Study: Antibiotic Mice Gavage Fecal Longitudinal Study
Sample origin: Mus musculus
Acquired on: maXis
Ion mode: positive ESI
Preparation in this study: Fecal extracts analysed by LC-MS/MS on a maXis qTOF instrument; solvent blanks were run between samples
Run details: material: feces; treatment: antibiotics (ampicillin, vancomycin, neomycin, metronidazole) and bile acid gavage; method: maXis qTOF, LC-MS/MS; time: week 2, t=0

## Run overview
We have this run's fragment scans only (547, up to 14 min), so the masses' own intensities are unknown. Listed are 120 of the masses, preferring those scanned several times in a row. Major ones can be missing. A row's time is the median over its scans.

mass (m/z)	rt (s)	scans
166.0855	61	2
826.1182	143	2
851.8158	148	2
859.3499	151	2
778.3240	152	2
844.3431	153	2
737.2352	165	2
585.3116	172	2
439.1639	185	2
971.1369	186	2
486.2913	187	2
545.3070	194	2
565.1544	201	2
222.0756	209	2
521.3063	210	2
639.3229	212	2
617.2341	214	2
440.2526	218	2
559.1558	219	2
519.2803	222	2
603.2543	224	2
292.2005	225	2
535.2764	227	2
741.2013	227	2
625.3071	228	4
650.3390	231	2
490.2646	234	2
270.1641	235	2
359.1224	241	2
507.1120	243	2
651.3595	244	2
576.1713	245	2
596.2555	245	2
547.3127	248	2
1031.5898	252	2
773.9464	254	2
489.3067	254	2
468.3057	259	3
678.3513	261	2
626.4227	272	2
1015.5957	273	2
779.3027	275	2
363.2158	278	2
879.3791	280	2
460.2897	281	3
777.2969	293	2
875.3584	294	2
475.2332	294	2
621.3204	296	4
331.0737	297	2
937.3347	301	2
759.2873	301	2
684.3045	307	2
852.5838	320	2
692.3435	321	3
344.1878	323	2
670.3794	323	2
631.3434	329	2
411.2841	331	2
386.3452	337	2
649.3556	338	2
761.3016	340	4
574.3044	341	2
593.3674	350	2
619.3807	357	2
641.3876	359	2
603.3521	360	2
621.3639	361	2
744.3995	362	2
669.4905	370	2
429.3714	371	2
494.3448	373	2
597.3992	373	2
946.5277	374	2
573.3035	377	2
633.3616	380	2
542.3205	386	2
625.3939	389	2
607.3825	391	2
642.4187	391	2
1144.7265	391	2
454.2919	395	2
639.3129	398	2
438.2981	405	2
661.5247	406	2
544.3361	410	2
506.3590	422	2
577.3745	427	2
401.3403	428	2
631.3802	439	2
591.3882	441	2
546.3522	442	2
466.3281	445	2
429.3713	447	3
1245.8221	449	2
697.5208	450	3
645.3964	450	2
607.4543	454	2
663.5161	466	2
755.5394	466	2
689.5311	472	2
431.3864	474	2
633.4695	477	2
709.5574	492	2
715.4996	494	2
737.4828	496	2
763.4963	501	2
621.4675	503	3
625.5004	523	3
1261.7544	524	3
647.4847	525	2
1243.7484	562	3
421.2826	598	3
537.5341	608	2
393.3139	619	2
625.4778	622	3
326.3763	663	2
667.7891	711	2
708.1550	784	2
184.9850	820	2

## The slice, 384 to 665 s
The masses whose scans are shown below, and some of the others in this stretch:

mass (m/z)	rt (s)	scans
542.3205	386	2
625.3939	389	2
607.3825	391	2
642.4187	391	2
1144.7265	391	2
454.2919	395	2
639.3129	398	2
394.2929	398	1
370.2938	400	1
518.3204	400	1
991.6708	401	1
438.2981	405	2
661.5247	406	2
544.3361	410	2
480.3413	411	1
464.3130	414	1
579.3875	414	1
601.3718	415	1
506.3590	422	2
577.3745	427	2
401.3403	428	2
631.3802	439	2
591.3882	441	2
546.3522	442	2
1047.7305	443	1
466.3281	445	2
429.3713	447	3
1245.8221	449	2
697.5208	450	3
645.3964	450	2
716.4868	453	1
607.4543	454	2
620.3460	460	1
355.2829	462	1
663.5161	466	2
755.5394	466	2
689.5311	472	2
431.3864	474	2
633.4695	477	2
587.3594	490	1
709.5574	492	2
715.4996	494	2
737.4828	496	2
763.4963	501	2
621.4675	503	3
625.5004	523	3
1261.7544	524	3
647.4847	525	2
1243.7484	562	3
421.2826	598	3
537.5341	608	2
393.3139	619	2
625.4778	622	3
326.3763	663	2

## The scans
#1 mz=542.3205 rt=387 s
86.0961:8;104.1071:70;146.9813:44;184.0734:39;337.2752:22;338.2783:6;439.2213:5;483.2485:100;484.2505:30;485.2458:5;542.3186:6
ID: Ion formula C26H50NNaO7P+; adduct and structure open.
Peak formulas, by exact mass:
- 86.0961 = C5H12N+
- 104.1071 = C5H14NO+
- 146.9813 = C2H5NaO4P+
- 337.2752 = C24H35N+•
- 439.2213 = C21H37NaO6P+
- 483.2485 = C23H41NaO7P+ (loss of C3H9N)
- 542.3186 = C26H50NNaO7P+ precursor

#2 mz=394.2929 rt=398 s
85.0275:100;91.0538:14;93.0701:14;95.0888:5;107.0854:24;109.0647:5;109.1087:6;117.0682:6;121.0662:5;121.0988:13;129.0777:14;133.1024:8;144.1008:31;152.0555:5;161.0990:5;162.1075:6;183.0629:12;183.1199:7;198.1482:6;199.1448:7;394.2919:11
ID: Ion formula probably C23H40NO4+.
Peak formulas, by exact mass:
- 85.0275 = C4H5O2+
- 91.0538 = C7H7+
- 93.0701 = C7H9+
- 107.0854 = C8H11+
- 109.0647 = C7H9O+
- 144.1008 = C7H14NO2+
- 198.1482 = C11H20NO2+
- 394.2919 = C23H40NO4+ precursor

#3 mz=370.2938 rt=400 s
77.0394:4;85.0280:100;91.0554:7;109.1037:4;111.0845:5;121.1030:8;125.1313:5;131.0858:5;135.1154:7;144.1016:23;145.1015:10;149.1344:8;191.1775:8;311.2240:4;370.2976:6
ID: Ion formula C21H40NO4+; adduct and structure open. This scan alone may not settle the call.
Peak formulas, by exact mass:
- 85.0280 = C4H5O2+
- 125.1313 = C9H17+
- 131.0858 = C10H11+
- 135.1154 = C10H15+
- 144.1016 = C7H14NO2+
- 145.1015 = C11H13+
- 370.2976 = C21H40NO4+ precursor

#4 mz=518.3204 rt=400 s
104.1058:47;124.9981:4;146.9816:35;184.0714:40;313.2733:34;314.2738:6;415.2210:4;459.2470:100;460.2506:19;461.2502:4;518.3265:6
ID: Level 3: C24H50NO7P | [M+Na]+ | LPC 16:0 or isomer.
Peak formulas, by exact mass:
- 104.1058 = C5H14NO+
- 146.9816 = C2H5NaO4P+
- 313.2733 = C19H37O3+
- 415.2210 = C19H37NaO6P+
- 459.2470 = C21H41NaO7P+ (loss of C3H9N)

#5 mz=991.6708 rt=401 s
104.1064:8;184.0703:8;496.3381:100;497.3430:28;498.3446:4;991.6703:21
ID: Comes out with scan 4, and together they fit one molecule, C24H50NO7P, as [M+Na]+ there and [2M+H]+ here. That would make the ion C48H101N2O14P2+.
Peak formulas, by exact mass:
- 104.1064 = C5H14NO+
- 991.6703 = C48H101N2O14P2+ precursor

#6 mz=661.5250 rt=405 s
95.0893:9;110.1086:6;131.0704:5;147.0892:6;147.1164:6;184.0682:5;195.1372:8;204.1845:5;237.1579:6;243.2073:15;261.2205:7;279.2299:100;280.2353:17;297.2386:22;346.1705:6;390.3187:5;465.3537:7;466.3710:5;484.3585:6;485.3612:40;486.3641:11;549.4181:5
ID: Small ions: 147.1164 C11H15+, 131.0704 C6H11O3+.

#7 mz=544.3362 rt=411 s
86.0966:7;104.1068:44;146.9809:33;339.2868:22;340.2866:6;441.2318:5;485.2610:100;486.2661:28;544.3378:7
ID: Ion formula C26H52NNaO7P+; adduct and structure open. Likely class: Glycerophospholipids.
Peak formulas, by exact mass:
- 86.0966 = C5H12N+
- 104.1068 = C5H14NO+
- 146.9809 = C2H5NaO4P+
- 485.2610 = C23H43NaO7P+ (loss of C3H9N)
- 544.3378 = C26H52NNaO7P+ precursor

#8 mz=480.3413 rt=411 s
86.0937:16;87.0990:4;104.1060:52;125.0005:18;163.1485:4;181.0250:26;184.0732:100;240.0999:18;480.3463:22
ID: Likely formula C24H50NO6P ([M+H]+, ion C24H51NO6P+). Likely class: Glycerophospholipids.
Peak formulas, by exact mass:
- 104.1060 = C5H14NO+
- 181.0250 = C5H10O5P+
- 184.0732 = C5H15NO4P+
- 480.3463 = C24H51NO6P+ precursor

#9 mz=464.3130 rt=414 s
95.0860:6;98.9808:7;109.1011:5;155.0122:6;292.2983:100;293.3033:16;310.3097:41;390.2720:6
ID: Likely formula C23H46NO6P ([M+H]+, ion C23H47NO6P+).
Candidates for C23H46NO6P [M+H]+, with the chance of each:
- CCCCCC=CCC=CCCCCCCCCNCCOP(=O)(O)OCC(O)CO (in silico): 0.14
- not listed: 0.86
Peak formulas, by exact mass:
- 95.0860 = C7H11+
- 109.1011 = C8H13+
- 292.2983 = C20H38N+
- 310.3097 = C20H40NO+

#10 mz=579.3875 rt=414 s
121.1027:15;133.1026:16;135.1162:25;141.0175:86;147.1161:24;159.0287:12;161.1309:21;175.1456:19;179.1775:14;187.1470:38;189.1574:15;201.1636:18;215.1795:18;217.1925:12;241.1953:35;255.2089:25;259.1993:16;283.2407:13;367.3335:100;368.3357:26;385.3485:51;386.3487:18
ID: Ion formula C33H55O8+; adduct and structure open. Likely class: Steroids and steroid derivatives.
Peak formulas, by exact mass:
- 135.1162 = C10H15+
- 141.0175 = C6H5O4+
- 147.1161 = C11H15+
- 159.0287 = C6H7O5+
- 161.1309 = C12H17+
- 187.1470 = C14H19+
- 201.1636 = C15H21+
- 215.1795 = C16H23+
- 241.1953 = C18H25+
- 255.2089 = C19H27+
- 283.2407 = C21H31+
- 367.3335 = C27H43+

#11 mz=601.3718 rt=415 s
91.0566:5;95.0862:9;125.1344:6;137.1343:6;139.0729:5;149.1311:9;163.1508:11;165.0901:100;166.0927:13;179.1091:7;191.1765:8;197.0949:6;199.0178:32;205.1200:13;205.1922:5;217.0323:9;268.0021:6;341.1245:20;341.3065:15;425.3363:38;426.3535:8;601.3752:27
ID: Ion formula C33H54NaO8+; adduct and structure open. Likely class: Steroids and steroid derivatives. Another ion of the same compound would help confirm this.
Peak formulas, by exact mass:
- 139.0729 = C6H12NaO2+
- 149.1311 = C11H17+
- 165.0901 = C10H13O2+
- 197.0949 = C14H13O+
- 205.1200 = C11H18NaO2+
- 217.0323 = C8H9O7+
- 425.3363 = C27H46NaO2+
- 601.3752 = C33H54NaO8+ precursor

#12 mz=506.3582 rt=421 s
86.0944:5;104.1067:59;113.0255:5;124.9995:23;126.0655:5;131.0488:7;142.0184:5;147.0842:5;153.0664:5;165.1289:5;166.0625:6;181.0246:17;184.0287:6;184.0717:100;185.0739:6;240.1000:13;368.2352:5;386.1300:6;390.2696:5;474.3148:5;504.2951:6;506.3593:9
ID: [M+H]+ of LPC O-18:2, C26H52NO6P.
Peak formulas, by exact mass:
- 104.1067 = C5H14NO+
- 124.9995 = C2H6O4P+
- 131.0488 = C9H7O+
- 153.0664 = C5H14O3P+
- 166.0625 = C5H13NO3P+
- 181.0246 = C5H10O5P+
- 184.0717 = C5H15NO4P+
- 506.3593 = C26H53NO6P+ precursor

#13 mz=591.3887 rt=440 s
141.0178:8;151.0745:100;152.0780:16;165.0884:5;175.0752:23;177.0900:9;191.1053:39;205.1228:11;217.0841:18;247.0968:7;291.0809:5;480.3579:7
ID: Ion formula C34H55O8+; adduct and structure open.
Peak formulas, by exact mass:
- 141.0178 = C6H5O4+
- 151.0745 = C9H11O2+
- 175.0752 = C11H11O2+
- 177.0900 = C11H13O2+
- 191.1053 = C12H15O2+
- 217.0841 = C13H13O3+

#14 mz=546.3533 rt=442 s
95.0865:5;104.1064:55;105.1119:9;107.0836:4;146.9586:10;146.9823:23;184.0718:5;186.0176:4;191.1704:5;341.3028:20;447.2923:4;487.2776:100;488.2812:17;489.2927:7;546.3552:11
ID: C26H54NO7P, [M+Na]+: LPC 18:0 or an isomer (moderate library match).
Peak formulas, by exact mass:
- 104.1064 = C5H14NO+
- 341.3028 = C21H41O3+
- 487.2776 = C23H45NaO7P+ (loss of C3H9N)
- 546.3552 = C26H54NNaO7P+ precursor

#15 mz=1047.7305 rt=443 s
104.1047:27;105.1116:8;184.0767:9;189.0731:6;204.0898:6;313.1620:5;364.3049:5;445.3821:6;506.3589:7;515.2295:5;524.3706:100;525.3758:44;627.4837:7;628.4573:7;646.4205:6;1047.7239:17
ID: Appears at about the same time as scan 14, and together they fit one molecule, C26H54NO7P, as [M+Na]+ there and [2M+H]+ here. So this ion is probably C52H109N2O14P2+.

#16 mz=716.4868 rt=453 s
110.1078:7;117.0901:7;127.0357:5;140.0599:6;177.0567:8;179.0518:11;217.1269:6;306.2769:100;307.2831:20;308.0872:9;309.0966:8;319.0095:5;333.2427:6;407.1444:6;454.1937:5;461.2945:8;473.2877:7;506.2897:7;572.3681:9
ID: Ion formula probably C38H71NO9P+. This scan alone may not settle the call.
Peak formulas, by exact mass:
- 117.0901 = C6H13O2+
- 306.2769 = C20H36NO+
- 308.0872 = C11H19NO7P+
- 333.2427 = C21H33O3+
- 407.1444 = C17H28O9P+
- 572.3681 = C30H55NO7P+

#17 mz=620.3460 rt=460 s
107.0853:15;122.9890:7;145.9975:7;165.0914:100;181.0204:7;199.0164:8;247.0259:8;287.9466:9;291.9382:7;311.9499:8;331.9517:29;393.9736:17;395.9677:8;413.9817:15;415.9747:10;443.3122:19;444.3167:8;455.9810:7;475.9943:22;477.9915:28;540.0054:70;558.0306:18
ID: Small ions: 107.0853 C8H11+.

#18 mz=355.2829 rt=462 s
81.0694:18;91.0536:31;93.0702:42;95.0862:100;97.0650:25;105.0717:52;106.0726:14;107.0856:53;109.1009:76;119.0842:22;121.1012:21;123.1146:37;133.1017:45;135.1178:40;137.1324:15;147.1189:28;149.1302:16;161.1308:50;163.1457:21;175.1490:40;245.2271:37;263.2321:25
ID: Ion formula C21H39O4+; adduct and structure open. This scan alone may not settle the call.

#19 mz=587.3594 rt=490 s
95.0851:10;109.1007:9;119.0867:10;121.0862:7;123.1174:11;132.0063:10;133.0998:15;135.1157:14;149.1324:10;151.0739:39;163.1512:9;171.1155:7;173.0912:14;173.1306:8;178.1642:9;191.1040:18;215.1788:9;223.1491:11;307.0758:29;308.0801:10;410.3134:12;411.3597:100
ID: Small ions: 173.0912 C7H13N2O3+, 171.1155 C13H15+, 149.1324 C11H17+, 135.1157 C10H15+, 133.0998 C10H13+, 121.0862 C5H13O3+, 109.1007 C8H13+, 95.0851 C7H11+.

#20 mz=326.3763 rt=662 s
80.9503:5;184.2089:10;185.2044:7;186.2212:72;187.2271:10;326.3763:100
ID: [M]+ of C22H48N; a weak lead is Didecyl-dimethylammonium, CCCCCCCCCC[N+](C)(C)CCCCCCCCCC or something close to it. Likely class: Organonitrogen compounds.
Peak formulas, by exact mass:
- 186.2212 = C12H28N+
- 326.3763 = C22H48N+ precursor

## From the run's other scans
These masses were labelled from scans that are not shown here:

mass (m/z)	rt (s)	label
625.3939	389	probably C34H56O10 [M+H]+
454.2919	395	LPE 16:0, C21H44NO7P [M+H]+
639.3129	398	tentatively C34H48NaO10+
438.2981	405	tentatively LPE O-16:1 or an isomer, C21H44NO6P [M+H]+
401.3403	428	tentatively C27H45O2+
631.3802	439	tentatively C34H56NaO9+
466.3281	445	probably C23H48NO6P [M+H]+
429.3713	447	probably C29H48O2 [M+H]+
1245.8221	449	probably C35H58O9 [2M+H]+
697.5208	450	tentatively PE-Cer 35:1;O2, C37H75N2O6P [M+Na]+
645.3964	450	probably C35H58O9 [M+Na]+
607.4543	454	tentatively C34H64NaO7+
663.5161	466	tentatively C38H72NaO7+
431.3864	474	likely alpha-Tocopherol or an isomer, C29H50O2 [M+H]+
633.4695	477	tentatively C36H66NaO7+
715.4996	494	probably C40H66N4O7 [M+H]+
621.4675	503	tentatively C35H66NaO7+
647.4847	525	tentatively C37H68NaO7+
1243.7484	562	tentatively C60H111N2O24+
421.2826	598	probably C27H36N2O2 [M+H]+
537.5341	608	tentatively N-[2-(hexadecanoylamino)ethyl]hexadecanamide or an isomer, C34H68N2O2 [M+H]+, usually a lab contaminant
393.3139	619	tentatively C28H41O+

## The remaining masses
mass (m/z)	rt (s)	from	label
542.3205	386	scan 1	C26H50NNaO7P+
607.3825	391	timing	probably [M+H-H2O]+ of the molecule that gives 625.3939 (C34H56O10)
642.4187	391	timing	probably [M+NH4]+ of the molecule that gives 625.3939 (C34H56O10)
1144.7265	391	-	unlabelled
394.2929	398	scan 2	tentatively C23H40NO4+
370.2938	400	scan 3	probably C21H40NO4+
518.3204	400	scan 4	tentatively LPC 16:0 or an isomer, C24H50NO7P [M+Na]+
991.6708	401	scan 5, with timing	probably [2M+H]+ of the molecule that gives 518.3204 (tentatively LPC 16:0 or an isomer)
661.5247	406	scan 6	unlabelled
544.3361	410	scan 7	C26H52NNaO7P+
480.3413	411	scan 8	probably C24H50NO6P [M+H]+
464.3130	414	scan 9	probably C23H46NO6P [M+H]+
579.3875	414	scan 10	C33H55O8+
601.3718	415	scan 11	probably C33H54NaO8+
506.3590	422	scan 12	LPC O-18:2, C26H52NO6P [M+H]+
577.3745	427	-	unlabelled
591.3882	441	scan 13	C34H55O8+
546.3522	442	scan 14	tentatively LPC 18:0 or an isomer, C26H54NO7P [M+Na]+
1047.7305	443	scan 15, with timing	probably [2M+H]+ of the molecule that gives 546.3522 (tentatively LPC 18:0 or an isomer)
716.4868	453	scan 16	tentatively C38H71NO9P+
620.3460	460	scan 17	unlabelled
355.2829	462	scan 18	probably C21H39O4+
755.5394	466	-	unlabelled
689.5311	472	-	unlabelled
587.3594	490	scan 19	unlabelled
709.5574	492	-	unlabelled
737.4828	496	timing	probably [M+Na]+ of the molecule that gives 715.4996 (C40H66N4O7)
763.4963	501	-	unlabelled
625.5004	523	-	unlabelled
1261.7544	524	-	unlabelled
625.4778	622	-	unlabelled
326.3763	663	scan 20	tentatively Didecyl-dimethylammonium or an isomer, C22H48N [M]+, usually a lab contaminant

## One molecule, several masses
- At 389 s, 3 masses probably come from one molecule, C34H56O10: 625.3939 [M+H]+, 642.4187 [M+NH4]+ and 607.3825 [M+H-H2O]+.
- At 400 s, 2 masses probably come from one molecule, tentatively LPC 16:0 or an isomer (C24H50NO7P): 518.3204 [M+Na]+ and 991.6708 [2M+H]+.
- At 442 s, 2 masses probably come from one molecule, tentatively LPC 18:0 or an isomer (C26H54NO7P): 546.3522 [M+Na]+ and 1047.7305 [2M+H]+.
- At 494 s, 2 masses probably come from one molecule, C40H66N4O7: 715.4996 [M+H]+ and 737.4828 [M+Na]+.